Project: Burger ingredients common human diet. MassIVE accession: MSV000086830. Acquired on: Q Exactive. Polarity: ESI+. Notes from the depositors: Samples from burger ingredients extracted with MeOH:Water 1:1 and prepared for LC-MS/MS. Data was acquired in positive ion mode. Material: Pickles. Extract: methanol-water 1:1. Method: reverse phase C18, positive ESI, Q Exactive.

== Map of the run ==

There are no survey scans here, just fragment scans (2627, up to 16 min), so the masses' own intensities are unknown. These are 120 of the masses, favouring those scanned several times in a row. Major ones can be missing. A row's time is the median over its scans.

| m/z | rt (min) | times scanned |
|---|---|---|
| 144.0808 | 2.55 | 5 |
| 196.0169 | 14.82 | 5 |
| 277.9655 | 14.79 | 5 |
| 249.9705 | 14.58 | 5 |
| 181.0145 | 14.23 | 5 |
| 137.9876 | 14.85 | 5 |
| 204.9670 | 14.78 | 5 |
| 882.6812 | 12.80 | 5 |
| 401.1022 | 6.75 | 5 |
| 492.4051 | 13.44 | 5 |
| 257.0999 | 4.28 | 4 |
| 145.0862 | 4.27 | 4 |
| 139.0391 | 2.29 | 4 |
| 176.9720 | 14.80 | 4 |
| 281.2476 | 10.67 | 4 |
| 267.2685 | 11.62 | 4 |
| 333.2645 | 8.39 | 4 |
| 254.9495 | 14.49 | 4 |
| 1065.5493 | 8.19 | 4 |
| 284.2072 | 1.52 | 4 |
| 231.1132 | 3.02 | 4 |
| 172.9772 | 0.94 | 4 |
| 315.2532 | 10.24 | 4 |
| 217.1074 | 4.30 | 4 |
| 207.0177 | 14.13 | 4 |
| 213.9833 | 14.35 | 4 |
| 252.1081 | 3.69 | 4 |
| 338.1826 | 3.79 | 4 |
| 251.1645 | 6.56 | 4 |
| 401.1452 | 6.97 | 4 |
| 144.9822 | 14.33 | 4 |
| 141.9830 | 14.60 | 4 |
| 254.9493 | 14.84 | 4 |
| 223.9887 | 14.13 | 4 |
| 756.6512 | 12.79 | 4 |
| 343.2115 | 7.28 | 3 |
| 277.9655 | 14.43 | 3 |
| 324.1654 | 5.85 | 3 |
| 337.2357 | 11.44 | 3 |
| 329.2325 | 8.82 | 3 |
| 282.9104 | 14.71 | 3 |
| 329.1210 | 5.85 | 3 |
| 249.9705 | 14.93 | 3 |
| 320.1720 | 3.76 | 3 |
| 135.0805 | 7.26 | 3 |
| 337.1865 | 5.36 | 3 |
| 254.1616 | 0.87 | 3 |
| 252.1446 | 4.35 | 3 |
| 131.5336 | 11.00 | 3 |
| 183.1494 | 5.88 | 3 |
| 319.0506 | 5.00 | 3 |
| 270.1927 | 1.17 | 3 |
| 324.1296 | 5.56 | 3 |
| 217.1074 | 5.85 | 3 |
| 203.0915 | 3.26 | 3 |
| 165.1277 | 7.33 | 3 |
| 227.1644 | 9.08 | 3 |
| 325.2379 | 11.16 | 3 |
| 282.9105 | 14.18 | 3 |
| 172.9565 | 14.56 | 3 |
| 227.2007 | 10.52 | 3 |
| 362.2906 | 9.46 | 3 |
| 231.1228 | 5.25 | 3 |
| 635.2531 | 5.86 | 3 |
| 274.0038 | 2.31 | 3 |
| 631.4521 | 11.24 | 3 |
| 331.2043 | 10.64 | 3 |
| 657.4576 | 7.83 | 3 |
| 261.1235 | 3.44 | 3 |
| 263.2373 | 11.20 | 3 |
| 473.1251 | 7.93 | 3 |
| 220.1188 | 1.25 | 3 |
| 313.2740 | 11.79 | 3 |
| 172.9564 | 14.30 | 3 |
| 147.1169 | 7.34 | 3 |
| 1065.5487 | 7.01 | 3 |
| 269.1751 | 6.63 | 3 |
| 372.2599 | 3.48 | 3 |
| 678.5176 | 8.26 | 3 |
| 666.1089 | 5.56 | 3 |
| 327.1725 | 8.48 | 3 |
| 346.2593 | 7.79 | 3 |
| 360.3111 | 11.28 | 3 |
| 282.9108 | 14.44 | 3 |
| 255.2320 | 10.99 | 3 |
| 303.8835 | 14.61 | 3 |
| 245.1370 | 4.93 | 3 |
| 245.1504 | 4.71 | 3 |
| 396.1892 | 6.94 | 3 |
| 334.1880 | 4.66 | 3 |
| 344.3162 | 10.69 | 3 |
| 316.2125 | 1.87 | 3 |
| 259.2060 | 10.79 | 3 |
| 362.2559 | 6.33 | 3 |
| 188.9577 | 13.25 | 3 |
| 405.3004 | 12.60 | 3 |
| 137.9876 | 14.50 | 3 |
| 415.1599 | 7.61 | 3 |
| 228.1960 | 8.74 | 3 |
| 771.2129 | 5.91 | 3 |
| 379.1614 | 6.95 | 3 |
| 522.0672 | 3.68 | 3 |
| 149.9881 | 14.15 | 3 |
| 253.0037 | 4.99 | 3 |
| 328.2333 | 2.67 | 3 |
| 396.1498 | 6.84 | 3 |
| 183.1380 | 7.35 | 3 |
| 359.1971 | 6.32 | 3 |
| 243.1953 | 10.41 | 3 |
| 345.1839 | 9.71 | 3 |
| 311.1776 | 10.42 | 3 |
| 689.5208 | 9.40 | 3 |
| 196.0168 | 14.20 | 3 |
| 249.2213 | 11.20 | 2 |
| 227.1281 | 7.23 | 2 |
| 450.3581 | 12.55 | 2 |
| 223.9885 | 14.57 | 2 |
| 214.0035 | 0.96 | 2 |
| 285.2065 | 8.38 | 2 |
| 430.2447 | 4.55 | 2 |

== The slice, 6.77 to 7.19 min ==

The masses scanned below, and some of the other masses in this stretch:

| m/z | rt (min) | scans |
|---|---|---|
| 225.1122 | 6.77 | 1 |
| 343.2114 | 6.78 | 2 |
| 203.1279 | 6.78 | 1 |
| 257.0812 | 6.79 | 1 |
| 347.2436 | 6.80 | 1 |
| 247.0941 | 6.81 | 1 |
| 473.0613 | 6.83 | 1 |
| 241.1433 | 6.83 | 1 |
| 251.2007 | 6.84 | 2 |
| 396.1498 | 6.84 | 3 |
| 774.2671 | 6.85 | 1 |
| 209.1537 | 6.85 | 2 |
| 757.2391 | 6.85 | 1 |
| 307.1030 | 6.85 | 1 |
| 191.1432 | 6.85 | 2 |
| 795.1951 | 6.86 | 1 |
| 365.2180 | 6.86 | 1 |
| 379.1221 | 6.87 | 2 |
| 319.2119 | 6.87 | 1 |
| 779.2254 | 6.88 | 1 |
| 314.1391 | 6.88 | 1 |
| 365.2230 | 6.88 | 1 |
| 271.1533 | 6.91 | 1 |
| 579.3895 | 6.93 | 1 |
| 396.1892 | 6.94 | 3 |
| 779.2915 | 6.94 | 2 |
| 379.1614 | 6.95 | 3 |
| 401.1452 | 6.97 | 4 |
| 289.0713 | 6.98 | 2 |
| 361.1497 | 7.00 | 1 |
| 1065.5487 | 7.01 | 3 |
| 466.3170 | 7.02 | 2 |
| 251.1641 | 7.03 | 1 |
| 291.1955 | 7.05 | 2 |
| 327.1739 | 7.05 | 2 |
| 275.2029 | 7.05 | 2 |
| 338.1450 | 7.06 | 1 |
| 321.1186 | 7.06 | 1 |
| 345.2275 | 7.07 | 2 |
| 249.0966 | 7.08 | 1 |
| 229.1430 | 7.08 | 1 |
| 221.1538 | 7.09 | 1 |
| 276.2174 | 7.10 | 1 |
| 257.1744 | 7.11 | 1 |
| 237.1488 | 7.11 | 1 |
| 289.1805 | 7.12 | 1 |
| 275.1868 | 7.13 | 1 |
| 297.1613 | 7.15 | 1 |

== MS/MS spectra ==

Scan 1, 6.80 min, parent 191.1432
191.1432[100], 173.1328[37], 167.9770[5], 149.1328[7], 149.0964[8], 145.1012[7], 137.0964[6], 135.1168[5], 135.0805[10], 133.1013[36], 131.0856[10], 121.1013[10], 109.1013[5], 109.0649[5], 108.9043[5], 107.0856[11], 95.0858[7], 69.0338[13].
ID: The ion is C13H19O+. Confidence 1.00.
Fragment ions: m/z 69.0338 C4H5O+ loss of C9H14; m/z 95.0858 C7H11+ loss of C6H8O; m/z 107.0856 C8H11+ loss of C5H8O; m/z 109.0649 C7H9O+ loss of C6H10; m/z 109.1013 C8H13+ loss of C5H6O; m/z 131.0856 C10H11+ loss of C3H8O; m/z 135.0805 C9H11O+ loss of C4H8; m/z 137.0964 C9H13O+ loss of C4H6; m/z 145.1012 C11H13+ loss of C2H6O; m/z 149.0964 C10H13O+ loss of C3H6; m/z 149.1328 C11H17+ loss of C2H2O; m/z 173.1328 C13H17+ loss of H2O; m/z 191.1432 precursor

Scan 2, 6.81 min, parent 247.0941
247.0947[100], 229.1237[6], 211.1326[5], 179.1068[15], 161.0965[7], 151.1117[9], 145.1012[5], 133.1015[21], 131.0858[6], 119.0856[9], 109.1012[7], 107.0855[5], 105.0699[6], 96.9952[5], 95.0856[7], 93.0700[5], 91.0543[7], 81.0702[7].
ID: Best ion formula, uncertain: C12H16NaO4+. Confidence 0.58.
Fragment ions: m/z 81.0702 C6H9+ loss of C6H7NaO4; m/z 91.0543 C7H7+ loss of C5H9NaO4; m/z 93.0700 C7H9+ loss of C5H7NaO4; m/z 95.0856 C7H11+ loss of C5H5NaO4; m/z 105.0699 C8H9+ loss of C4H7NaO4; m/z 107.0855 C8H11+ loss of C4H5NaO4; m/z 109.1012 C8H13+ loss of C4H3NaO4; m/z 119.0856 C9H11+ loss of C3H5NaO4; m/z 131.0858 C10H11+ loss of C2H5NaO4; m/z 145.1012 C11H13+ loss of CH3NaO4; m/z 151.1117 C10H15O+ loss of C2HNaO3; m/z 161.0965 C11H13O+ loss of CH3NaO3; m/z 179.1068 C11H15O2+ loss of CHNaO2; m/z 247.0947 precursor

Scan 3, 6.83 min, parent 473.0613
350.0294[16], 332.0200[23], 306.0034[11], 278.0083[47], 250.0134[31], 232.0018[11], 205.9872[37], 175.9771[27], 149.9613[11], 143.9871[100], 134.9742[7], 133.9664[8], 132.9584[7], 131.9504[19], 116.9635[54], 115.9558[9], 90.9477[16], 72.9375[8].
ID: Reads as inorganic or metal-containing ion. Confidence 0.65.

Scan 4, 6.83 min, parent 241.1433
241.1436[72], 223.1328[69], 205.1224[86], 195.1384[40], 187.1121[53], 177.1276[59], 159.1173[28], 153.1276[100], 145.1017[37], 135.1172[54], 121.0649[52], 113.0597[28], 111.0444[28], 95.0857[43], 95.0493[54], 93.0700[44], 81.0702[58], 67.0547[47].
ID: Likely formula C13H20O4 ([M+H]+, ion C13H21O4+). Confidence 0.79.
Fragment ions: m/z 67.0547 C5H7+ loss of C8H14O4; m/z 81.0702 C6H9+ loss of C7H12O4; m/z 93.0700 C7H9+ loss of C6H12O4; m/z 95.0493 C6H7O+ loss of C7H14O3; m/z 95.0857 C7H11+ loss of C6H10O4; m/z 111.0444 C6H7O2+ loss of C7H14O2; m/z 113.0597 C6H9O2+ loss of C7H12O2; m/z 121.0649 C8H9O+ loss of C5H12O3; m/z 145.1017 C11H13+; m/z 153.1276 C10H17O+ loss of C3H4O3; m/z 159.1173 C12H15+; m/z 177.1276 C12H17O+ loss of CH2O2 + H2O; m/z 187.1121 C13H15O+ loss of 3 H2O; m/z 195.1384 C12H19O2+ loss of CH2O2; m/z 205.1224 C13H17O2+ loss of 2 H2O; m/z 223.1328 C13H19O3+ loss of H2O; m/z 241.1436 precursor

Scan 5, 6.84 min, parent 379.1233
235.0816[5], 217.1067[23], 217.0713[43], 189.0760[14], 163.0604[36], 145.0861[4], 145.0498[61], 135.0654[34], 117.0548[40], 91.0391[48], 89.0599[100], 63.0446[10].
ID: Best ion formula, uncertain: C15H23O11+. Confidence 0.67.
Fragment ions: m/z 63.0446 C2H7O2+; m/z 89.0599 C4H9O2+; m/z 91.0391 C3H7O3+; m/z 117.0548 C5H9O3+; m/z 135.0654 C5H11O4+; m/z 145.0498 C6H9O4+; m/z 145.0861 C7H13O3+; m/z 163.0604 C6H11O5+; m/z 189.0760 C8H13O5+ loss of C7H10O6; m/z 217.0713 C9H13O6+ loss of C6H10O5; m/z 217.1067 C10H17O5+ loss of C5H6O6; m/z 235.0816 C9H15O7+ loss of C6H8O4

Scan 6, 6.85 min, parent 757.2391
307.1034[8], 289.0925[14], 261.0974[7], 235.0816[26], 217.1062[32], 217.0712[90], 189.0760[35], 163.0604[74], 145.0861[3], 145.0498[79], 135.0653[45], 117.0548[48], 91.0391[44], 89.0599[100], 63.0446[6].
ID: Best ion formula, uncertain: C30H45O22+. Another ion of the same compound would help confirm this. Confidence 0.80.
Fragment ions: m/z 63.0446 C2H7O2+; m/z 89.0599 C4H9O2+; m/z 91.0391 C3H7O3+; m/z 117.0548 C5H9O3+; m/z 135.0653 C5H11O4+; m/z 145.0498 C6H9O4+; m/z 163.0604 C6H11O5+; m/z 189.0760 C8H13O5+; m/z 217.0712 C9H13O6+; m/z 235.0816 C9H15O7+; m/z 261.0974 C11H17O7+; m/z 289.0925 C12H17O8+; m/z 307.1034 C12H19O9+

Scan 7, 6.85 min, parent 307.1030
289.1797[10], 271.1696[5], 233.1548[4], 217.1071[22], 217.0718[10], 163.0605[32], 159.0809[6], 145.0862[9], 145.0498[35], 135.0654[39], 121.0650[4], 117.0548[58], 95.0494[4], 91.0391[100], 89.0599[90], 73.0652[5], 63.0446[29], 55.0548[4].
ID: The ion is C12H19O9+. Confidence 0.95. Class: Carboxylic acids and derivatives.
Fragment ions: m/z 55.0548 C4H7+; m/z 63.0446 C2H7O2+; m/z 73.0652 C4H9O+; m/z 89.0599 C4H9O2+; m/z 91.0391 C3H7O3+; m/z 95.0494 C6H7O+; m/z 117.0548 C5H9O3+ loss of C7H10O6; m/z 135.0654 C5H11O4+ loss of C7H8O5; m/z 145.0498 C6H9O4+ loss of C6H10O5; m/z 145.0862 C7H13O3+ loss of C5H6O6; m/z 159.0809 C11H11O+; m/z 163.0605 C6H11O5+ loss of C6H8O4; m/z 217.0718 C9H13O6+ loss of C3H6O3; m/z 217.1071 C10H17O5+ loss of C2H2O4

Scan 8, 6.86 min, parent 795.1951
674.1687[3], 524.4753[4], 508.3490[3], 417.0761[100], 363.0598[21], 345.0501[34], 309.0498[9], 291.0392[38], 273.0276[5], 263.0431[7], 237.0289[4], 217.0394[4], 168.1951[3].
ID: Likely formula C30H44O22 ([M+K]+, ion C30H44KO22+). Another ion of the same compound would help confirm this. Confidence 0.74.

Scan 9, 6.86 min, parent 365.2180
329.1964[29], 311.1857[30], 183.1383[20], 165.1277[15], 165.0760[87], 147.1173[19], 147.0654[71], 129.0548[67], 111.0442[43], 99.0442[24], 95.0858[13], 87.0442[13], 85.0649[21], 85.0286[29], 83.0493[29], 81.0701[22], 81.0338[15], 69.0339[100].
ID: Precursor loses 2 H2O to 329.1964, 3 H2O to 311.1857. Tentative formulas, best first: C17H33O8+, score 0.73. Top candidate: [M+H]+ of C17H32O8. Under C17H33O8+: fragment formulas: 329.1964 C17H29O6+, 311.1857 C17H27O5+, 183.1383 C11H19O2+, 165.1277 C11H17O+, 165.0760 C6H13O5+, 147.1173 C11H15+, 147.0654 C6H11O4+, 129.0548 C6H9O3+, 111.0442 C6H7O2+, 99.0442 C5H7O2+, 95.0858 C7H11+, 87.0442 C4H7O2+, 85.0649 C5H9O+, 85.0286 C4H5O2+, 83.0493 C5H7O+, 81.0701 C6H9+, 81.0338 C5H5O+, 69.0339 C4H5O+. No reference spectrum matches.

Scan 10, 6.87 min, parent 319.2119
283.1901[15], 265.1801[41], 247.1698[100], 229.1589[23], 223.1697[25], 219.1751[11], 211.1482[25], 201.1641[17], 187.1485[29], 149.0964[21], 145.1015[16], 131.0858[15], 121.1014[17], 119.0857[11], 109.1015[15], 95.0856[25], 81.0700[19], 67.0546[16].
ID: Likely formula C16H30O6 ([M+H]+, ion C16H31O6+). Confidence 0.99.
Fragment ions: m/z 67.0546 C5H7+; m/z 81.0700 C6H9+; m/z 95.0856 C7H11+; m/z 109.1015 C8H13+; m/z 119.0857 C9H11+; m/z 131.0858 C10H11+; m/z 145.1015 C11H13+; m/z 149.0964 C10H13O+; m/z 187.1485 C14H19+; m/z 201.1641 C15H21+; m/z 219.1751 C15H23O+; m/z 223.1697 C14H23O2+; m/z 229.1589 C16H21O+; m/z 247.1698 C16H23O2+; m/z 265.1801 C16H25O3+ loss of 3 H2O; m/z 283.1901 C16H27O4+ loss of 2 H2O
Chance of each structure for C16H30O6 [M+H]+: 7,8-dihydroxyhexadecanedioic acid, O=C(O)CCCCCCCC(O)C(O)CCCCCC(=O)O, p=21%; O=C(O)CC(O)CCCCCCCCCCC(O)CC(=O)O (in silico), p=10%; not listed, p=69%

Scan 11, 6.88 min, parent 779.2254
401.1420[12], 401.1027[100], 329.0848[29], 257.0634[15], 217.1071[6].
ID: Best ion formula, uncertain: C30H44NaO22+. Confidence 0.78.
Fragment ions: m/z 217.1071 C10H17O5+; m/z 257.0634 C9H14NaO7+; m/z 329.0848 C12H18NaO9+; m/z 401.1027 C24H17O6+; m/z 401.1420 C16H26NaO10+

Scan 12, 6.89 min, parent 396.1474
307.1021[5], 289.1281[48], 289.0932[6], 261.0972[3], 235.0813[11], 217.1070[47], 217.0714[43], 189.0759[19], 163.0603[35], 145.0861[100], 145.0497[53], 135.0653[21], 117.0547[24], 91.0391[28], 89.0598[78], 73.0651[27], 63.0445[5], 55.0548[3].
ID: Low-mass fragments fit 163.0603 C6H11O5+, 145.0861 C7H13O3+, 145.0497 C6H9O4+, 135.0653 C5H11O4+, 117.0547 C5H9O3+, 91.0391 C3H7O3+, 89.0598 C4H9O2+, 73.0651 C4H9O+. No formula scored well. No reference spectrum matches.

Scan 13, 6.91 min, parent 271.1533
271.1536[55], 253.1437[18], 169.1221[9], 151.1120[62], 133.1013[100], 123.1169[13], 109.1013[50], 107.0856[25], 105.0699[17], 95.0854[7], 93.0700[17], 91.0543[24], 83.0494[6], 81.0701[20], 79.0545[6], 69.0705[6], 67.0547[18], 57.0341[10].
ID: The ion is C14H23O5+. Confidence 0.99.
Fragment ions: m/z 57.0341 C3H5O+; m/z 67.0547 C5H7+; m/z 69.0705 C5H9+; m/z 79.0545 C6H7+ loss of C8H16O5; m/z 81.0701 C6H9+ loss of C8H14O5; m/z 83.0494 C5H7O+ loss of C9H16O4; m/z 91.0543 C7H7+ loss of C7H16O5; m/z 93.0700 C7H9+ loss of C7H14O5; m/z 95.0854 C7H11+ loss of C7H12O5; m/z 105.0699 C8H9+ loss of C6H14O5; m/z 107.0856 C8H11+ loss of C6H12O5; m/z 109.1013 C8H13+ loss of C6H10O5; m/z 123.1169 C9H15+ loss of C5H8O5; m/z 151.1120 C10H15O+ loss of C4H8O4; m/z 169.1221 C10H17O2+ loss of C4H6O3; m/z 253.1437 C14H21O4+ loss of H2O; m/z 271.1536 precursor

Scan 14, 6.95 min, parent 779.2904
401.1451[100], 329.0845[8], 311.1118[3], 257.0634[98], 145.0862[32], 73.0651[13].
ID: Low-mass fragments fit 145.0862 C7H13O3+, 73.0651 C4H9O+. No formula scored well. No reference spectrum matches.

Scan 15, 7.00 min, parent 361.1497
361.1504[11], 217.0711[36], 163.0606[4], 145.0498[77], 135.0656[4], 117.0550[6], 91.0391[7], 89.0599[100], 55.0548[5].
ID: Best ion formula, uncertain: C16H25O9+. Confidence 0.60.
Fragment ions: m/z 55.0548 C4H7+; m/z 89.0599 C4H9O2+; m/z 91.0391 C3H7O3+; m/z 117.0550 C5H9O3+; m/z 145.0498 C6H9O4+; m/z 217.0711 C9H13O6+ loss of C7H12O3; m/z 361.1504 precursor

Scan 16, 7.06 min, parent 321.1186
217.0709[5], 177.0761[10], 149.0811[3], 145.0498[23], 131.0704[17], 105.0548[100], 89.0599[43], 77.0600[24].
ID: Best ion formula, uncertain: C13H21O9+. Confidence 0.57.
Fragment ions: m/z 77.0600 C3H9O2+; m/z 89.0599 C4H9O2+; m/z 105.0548 C4H9O3+; m/z 131.0704 C6H11O3+ loss of C7H10O6; m/z 145.0498 C6H9O4+ loss of C7H12O5; m/z 177.0761 C7H13O5+ loss of C6H8O4; m/z 217.0709 C9H13O6+ loss of C4H8O3

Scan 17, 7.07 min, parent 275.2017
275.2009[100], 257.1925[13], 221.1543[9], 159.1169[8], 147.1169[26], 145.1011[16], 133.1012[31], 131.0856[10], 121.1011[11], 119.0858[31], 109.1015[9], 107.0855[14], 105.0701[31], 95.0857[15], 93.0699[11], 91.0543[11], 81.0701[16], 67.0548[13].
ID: The ion is C18H27O2+. Confidence 1.00.
Fragment ions: m/z 67.0548 C5H7+; m/z 81.0701 C6H9+ loss of C12H18O2; m/z 91.0543 C7H7+ loss of C11H20O2; m/z 93.0699 C7H9+ loss of C11H18O2; m/z 95.0857 C7H11+ loss of C11H16O2; m/z 105.0701 C8H9+ loss of C10H18O2; m/z 107.0855 C8H11+ loss of C10H16O2; m/z 109.1015 C8H13+ loss of C10H14O2; m/z 119.0858 C9H11+ loss of C9H16O2; m/z 131.0856 C10H11+ loss of C8H16O2; m/z 145.1011 C11H13+ loss of C7H14O2; m/z 147.1169 C11H15+ loss of C7H12O2; m/z 159.1169 C12H15+ loss of C6H12O2; m/z 221.1543 C14H21O2+ loss of C4H6; m/z 275.2009 precursor

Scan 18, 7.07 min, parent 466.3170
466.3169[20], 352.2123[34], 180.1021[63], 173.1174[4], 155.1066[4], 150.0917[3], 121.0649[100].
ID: Best ion formula, uncertain: C26H44NO6+. Confidence 0.51.
Fragment ions: m/z 121.0649 C8H9O+; m/z 180.1021 C10H14NO2+; m/z 352.2123 C19H30NO5+ loss of C7H14O; m/z 466.3169 precursor

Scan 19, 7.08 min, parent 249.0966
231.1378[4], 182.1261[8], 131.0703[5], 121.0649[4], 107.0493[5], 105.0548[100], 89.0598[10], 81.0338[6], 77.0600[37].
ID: Best ion formula, uncertain: C10H17O7+. Confidence 0.74.
Fragment ions: m/z 77.0600 C3H9O2+ loss of C7H8O5; m/z 81.0338 C5H5O+ loss of C5H12O6; m/z 89.0598 C4H9O2+ loss of C6H8O5; m/z 105.0548 C4H9O3+ loss of C6H8O4; m/z 107.0493 C7H7O+; m/z 131.0703 C6H11O3+ loss of C4H6O4

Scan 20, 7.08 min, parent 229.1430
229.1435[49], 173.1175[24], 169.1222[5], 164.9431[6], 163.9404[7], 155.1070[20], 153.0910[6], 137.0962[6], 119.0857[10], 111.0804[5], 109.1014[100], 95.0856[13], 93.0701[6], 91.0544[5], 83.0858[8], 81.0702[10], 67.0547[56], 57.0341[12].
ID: Likely formula C12H20O4 ([M+H]+, ion C12H21O4+). Confidence 0.93.
Fragment ions: m/z 57.0341 C3H5O+ loss of C9H16O3; m/z 67.0547 C5H7+ loss of C7H14O4; m/z 81.0702 C6H9+ loss of C6H12O4; m/z 83.0858 C6H11+ loss of C6H10O4; m/z 91.0544 C7H7+; m/z 93.0701 C7H9+ loss of C5H12O4; m/z 95.0856 C7H11+ loss of C5H10O4; m/z 109.1014 C8H13+ loss of C4H8O4; m/z 111.0804 C7H11O+ loss of C5H10O3; m/z 119.0857 C9H11+; m/z 137.0962 C9H13O+ loss of C3H8O3; m/z 153.0910 C9H13O2+ loss of C3H8O2; m/z 155.1070 C9H15O2+ loss of C3H6O2; m/z 169.1222 C10H17O2+ loss of C2H4O2; m/z 173.1175 C9H17O3+ loss of C3H4O; m/z 229.1435 precursor

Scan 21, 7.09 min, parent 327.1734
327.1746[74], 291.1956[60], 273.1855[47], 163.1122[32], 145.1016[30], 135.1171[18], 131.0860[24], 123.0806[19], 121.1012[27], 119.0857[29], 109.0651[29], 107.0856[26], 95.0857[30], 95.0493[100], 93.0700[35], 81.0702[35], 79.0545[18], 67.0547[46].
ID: Low-mass fragments fit 163.1122 C11H15O+, 145.1016 C11H13+, 131.0860 C10H11+, 123.0806 C8H11O+, 119.0857 C9H11+, 109.0651 C7H9O+, 107.0856 C8H11+, 95.0857 C7H11+, 95.0493 C6H7O+, 93.0700 C7H9+, 81.0702 C6H9+, 79.0545 C6H7+, 67.0547 C5H7+. No formula scored well. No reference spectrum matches.

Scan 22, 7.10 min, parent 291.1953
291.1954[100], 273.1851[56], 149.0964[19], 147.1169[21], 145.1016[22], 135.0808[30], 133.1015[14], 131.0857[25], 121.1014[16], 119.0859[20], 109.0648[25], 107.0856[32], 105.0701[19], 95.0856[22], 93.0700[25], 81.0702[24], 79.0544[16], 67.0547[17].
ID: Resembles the [M+H-2H2O]+ spectrum of FA 18:2;O3 (m/z 293.2111); the precursor differs by -H2. Ion formula C18H27O3+. The link is tentative.
Fragment ions: m/z 67.0547 C5H7+; m/z 79.0544 C6H7+; m/z 81.0702 C6H9+; m/z 93.0700 C7H9+ loss of C11H18O3; m/z 95.0856 C7H11+ loss of C11H16O3; m/z 105.0701 C8H9+ loss of C10H18O3; m/z 107.0856 C8H11+ loss of C10H16O3; m/z 109.0648 C7H9O+ loss of C11H18O2; m/z 119.0859 C9H11+ loss of C9H16O3; m/z 131.0857 C10H11+ loss of C8H16O3; m/z 135.0808 C9H11O+ loss of C9H16O2; m/z 145.1016 C11H13+ loss of C7H14O3; m/z 147.1169 C11H15+ loss of C7H12O3; m/z 149.0964 C10H13O+ loss of C8H14O2; m/z 273.1851 C18H25O2+ loss of H2O; m/z 291.1954 precursor

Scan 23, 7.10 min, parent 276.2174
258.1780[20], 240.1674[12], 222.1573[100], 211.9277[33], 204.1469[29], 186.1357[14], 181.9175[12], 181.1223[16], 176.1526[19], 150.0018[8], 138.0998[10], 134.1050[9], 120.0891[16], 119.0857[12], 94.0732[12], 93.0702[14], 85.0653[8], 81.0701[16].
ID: Best ion formula, uncertain: C14H30NO4+. A better scan would help confirm this. Much of the strong signal is not assigned to this ion.

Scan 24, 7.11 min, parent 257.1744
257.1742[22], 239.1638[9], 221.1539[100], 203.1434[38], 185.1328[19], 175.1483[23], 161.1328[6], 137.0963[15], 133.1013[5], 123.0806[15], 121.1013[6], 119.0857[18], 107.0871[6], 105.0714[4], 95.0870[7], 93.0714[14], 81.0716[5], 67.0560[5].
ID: The ion is C14H25O4+. Confidence 1.00.
Fragment ions: m/z 119.0857 C9H11+; m/z 123.0806 C8H11O+ loss of C6H14O3; m/z 137.0963 C9H13O+ loss of C5H12O3; m/z 161.1328 C12H17+; m/z 175.1483 C13H19+; m/z 185.1328 C14H17+; m/z 203.1434 C14H19O+ loss of 3 H2O; m/z 221.1539 C14H21O2+ loss of 2 H2O; m/z 239.1638 C14H23O3+ loss of H2O; m/z 257.1742 precursor

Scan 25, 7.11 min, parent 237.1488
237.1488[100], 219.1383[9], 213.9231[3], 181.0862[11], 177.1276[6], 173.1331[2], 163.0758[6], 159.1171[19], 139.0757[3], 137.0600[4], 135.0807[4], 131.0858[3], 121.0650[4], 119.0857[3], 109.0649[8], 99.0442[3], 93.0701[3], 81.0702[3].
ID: Likely formula C14H20O3 ([M+H]+, ion C14H21O3+). Confidence 0.89.
Fragment ions: m/z 81.0702 C6H9+ loss of C8H12O3; m/z 93.0701 C7H9+ loss of C7H12O3; m/z 99.0442 C5H7O2+ loss of C9H14O; m/z 109.0649 C7H9O+ loss of C7H12O2; m/z 119.0857 C9H11+ loss of C5H10O3; m/z 121.0650 C8H9O+ loss of C6H12O2; m/z 131.0858 C10H11+ loss of C4H10O3; m/z 135.0807 C9H11O+ loss of C5H10O2; m/z 137.0600 C8H9O2+ loss of C6H12O; m/z 139.0757 C8H11O2+ loss of C6H10O; m/z 159.1171 C12H15+ loss of C2H6O3; m/z 163.0758 C10H11O2+ loss of C4H10O; m/z 173.1331 C13H17+ loss of CH2O2 + H2O; m/z 177.1276 C12H17O+ loss of C2H4O2; m/z 181.0862 C10H13O3+ loss of C4H8; m/z 219.1383 C14H19O2+ loss of H2O; m/z 237.1488 precursor

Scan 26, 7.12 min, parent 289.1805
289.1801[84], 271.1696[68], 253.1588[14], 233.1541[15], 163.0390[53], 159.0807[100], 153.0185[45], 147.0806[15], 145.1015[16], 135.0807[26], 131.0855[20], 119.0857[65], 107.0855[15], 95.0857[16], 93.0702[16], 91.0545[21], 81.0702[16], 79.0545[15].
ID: The ion is C18H25O3+. Confidence 1.00.
Fragment ions: m/z 79.0545 C6H7+; m/z 81.0702 C6H9+; m/z 91.0545 C7H7+ loss of C11H18O3; m/z 93.0702 C7H9+ loss of C11H16O3; m/z 95.0857 C7H11+ loss of C11H14O3; m/z 107.0855 C8H11+ loss of C10H14O3; m/z 119.0857 C9H11+ loss of C9H14O3; m/z 131.0855 C10H11+ loss of C8H14O3; m/z 135.0807 C9H11O+ loss of C9H14O2; m/z 145.1015 C11H13+ loss of C7H12O3; m/z 147.0806 C10H11O+ loss of C8H14O2; m/z 159.0807 C11H11O+ loss of C7H14O2; m/z 163.0390 C9H7O3+ loss of C9H18; m/z 233.1541 C15H21O2+ loss of C3H4O; m/z 253.1588 C18H21O+ loss of 2 H2O; m/z 271.1696 C18H23O2+ loss of H2O; m/z 289.1801 precursor

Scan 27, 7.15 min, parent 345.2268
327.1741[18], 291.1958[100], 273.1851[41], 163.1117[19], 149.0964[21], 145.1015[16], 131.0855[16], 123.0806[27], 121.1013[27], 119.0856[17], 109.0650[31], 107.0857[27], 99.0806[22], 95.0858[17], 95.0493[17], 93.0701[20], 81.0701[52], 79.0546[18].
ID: Tentatively delta14-9-PhytoF, CCC(O)C=CC(O)C1CC(O)C(CCCCCCCC(=O)O)O1 or a related isomer (C18H32O6, [M+H]+). Confidence 0.50.
Fragment ions: m/z 79.0546 C6H7+; m/z 81.0701 C6H9+; m/z 93.0701 C7H9+; m/z 95.0493 C6H7O+; m/z 95.0858 C7H11+; m/z 99.0806 C6H11O+; m/z 107.0857 C8H11+; m/z 109.0650 C7H9O+; m/z 119.0856 C9H11+; m/z 123.0806 C8H11O+; m/z 131.0855 C10H11+; m/z 145.1015 C11H13+; m/z 149.0964 C10H13O+; m/z 163.1117 C11H15O+; m/z 273.1851 C18H25O2+; m/z 291.1958 C18H27O3+ loss of 3 H2O
Chance of each structure for C18H32O6 [M+H]+: delta14-9-PhytoF, CCC(O)C=CC(O)C1CC(O)C(CCCCCCCC(=O)O)O1, p=11%; delta14-10-PhytoF, CCC(O)C=CC1OC(C(O)CCCCCCCC(=O)O)CC1O, p=5%; FA 18:2+4O, CCC(O)C1CC(O)C(C=CC(O)CCCCCCCC(=O)O)O1, p=5%; not listed, p=79%

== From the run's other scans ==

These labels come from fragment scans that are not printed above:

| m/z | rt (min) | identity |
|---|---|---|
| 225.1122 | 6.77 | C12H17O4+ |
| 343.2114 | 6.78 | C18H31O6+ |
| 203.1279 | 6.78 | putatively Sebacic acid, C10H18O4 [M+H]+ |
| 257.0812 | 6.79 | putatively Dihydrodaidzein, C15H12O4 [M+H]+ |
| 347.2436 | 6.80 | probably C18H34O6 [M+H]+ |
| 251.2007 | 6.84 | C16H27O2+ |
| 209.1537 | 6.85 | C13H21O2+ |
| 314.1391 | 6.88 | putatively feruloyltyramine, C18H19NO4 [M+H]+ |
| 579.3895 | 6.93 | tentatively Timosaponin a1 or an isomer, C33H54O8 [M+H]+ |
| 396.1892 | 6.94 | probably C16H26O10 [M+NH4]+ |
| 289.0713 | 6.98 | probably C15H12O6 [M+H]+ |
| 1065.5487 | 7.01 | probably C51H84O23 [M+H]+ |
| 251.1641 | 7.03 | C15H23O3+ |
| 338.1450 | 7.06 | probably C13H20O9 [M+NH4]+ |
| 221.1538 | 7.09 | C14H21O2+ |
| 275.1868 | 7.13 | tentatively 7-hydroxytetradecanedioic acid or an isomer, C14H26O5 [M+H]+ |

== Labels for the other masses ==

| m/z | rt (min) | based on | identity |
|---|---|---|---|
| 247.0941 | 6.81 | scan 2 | tentatively C12H16NaO4+ |
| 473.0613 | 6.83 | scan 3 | probably an inorganic or metal-containing ion |
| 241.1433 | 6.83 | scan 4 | probably C13H20O4 [M+H]+ |
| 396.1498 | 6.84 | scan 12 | unknown |
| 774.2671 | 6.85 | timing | probably [M+NH4]+ of the molecule that gives 795.1951 (C30H44O22) |
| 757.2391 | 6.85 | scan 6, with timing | probably [M+H]+ of the molecule that gives 795.1951 (C30H44O22) |
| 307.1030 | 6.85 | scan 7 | C12H19O9+ |
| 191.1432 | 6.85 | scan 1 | C13H19O+ |
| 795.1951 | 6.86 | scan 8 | probably C30H44O22 [M+K]+ |
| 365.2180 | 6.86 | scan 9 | unknown |
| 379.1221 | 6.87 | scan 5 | tentatively C15H23O11+ |
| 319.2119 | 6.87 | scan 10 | probably C16H30O6 [M+H]+ |
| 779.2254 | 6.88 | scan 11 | tentatively C30H44NaO22+ |
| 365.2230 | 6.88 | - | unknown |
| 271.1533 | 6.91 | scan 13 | C14H23O5+ |
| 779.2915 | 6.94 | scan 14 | unknown |
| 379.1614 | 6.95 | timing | probably [M+H]+ of the molecule that gives 396.1892 (C16H26O10) |
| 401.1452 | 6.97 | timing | probably [M+Na]+ of the molecule that gives 396.1892 (C16H26O10) |
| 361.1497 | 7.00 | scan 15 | tentatively C16H25O9+ |
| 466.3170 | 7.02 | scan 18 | tentatively C26H44NO6+ |
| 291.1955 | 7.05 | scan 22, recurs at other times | C18H27O3+ (perhaps background, or a peak's tail) |
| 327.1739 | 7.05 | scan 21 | unknown |
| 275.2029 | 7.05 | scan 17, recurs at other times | C18H27O2+ (perhaps background, or a peak's tail) |
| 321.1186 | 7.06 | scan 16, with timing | probably [M+H]+ of the molecule that gives 338.1450 (C13H20O9) |
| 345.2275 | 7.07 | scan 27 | tentatively delta14-9-PhytoF or an isomer, C18H32O6 [M+H]+ |
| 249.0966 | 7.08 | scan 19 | tentatively C10H17O7+ |
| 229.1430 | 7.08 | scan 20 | probably C12H20O4 [M+H]+ |
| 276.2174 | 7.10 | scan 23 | tentatively C14H30NO4+ (the spectrum may be mixed) |
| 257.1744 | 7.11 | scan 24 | C14H25O4+ |
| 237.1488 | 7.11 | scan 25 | probably C14H20O3 [M+H]+ |
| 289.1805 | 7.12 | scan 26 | C18H25O3+ |
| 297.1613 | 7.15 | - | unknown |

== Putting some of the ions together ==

- At 6.86 min, 3 masses probably come from one molecule, C30H44O22: 795.1951 [M+K]+, 757.2391 [M+H]+ and 774.2671 [M+NH4]+.
- At 6.94 min, 3 masses probably come from one molecule, C16H26O10: 396.1892 [M+NH4]+, 379.1614 [M+H]+ and 401.1452 [M+Na]+.
- At 7.06 min, 2 masses probably come from one molecule, C13H20O9: 338.1450 [M+NH4]+ and 321.1186 [M+H]+.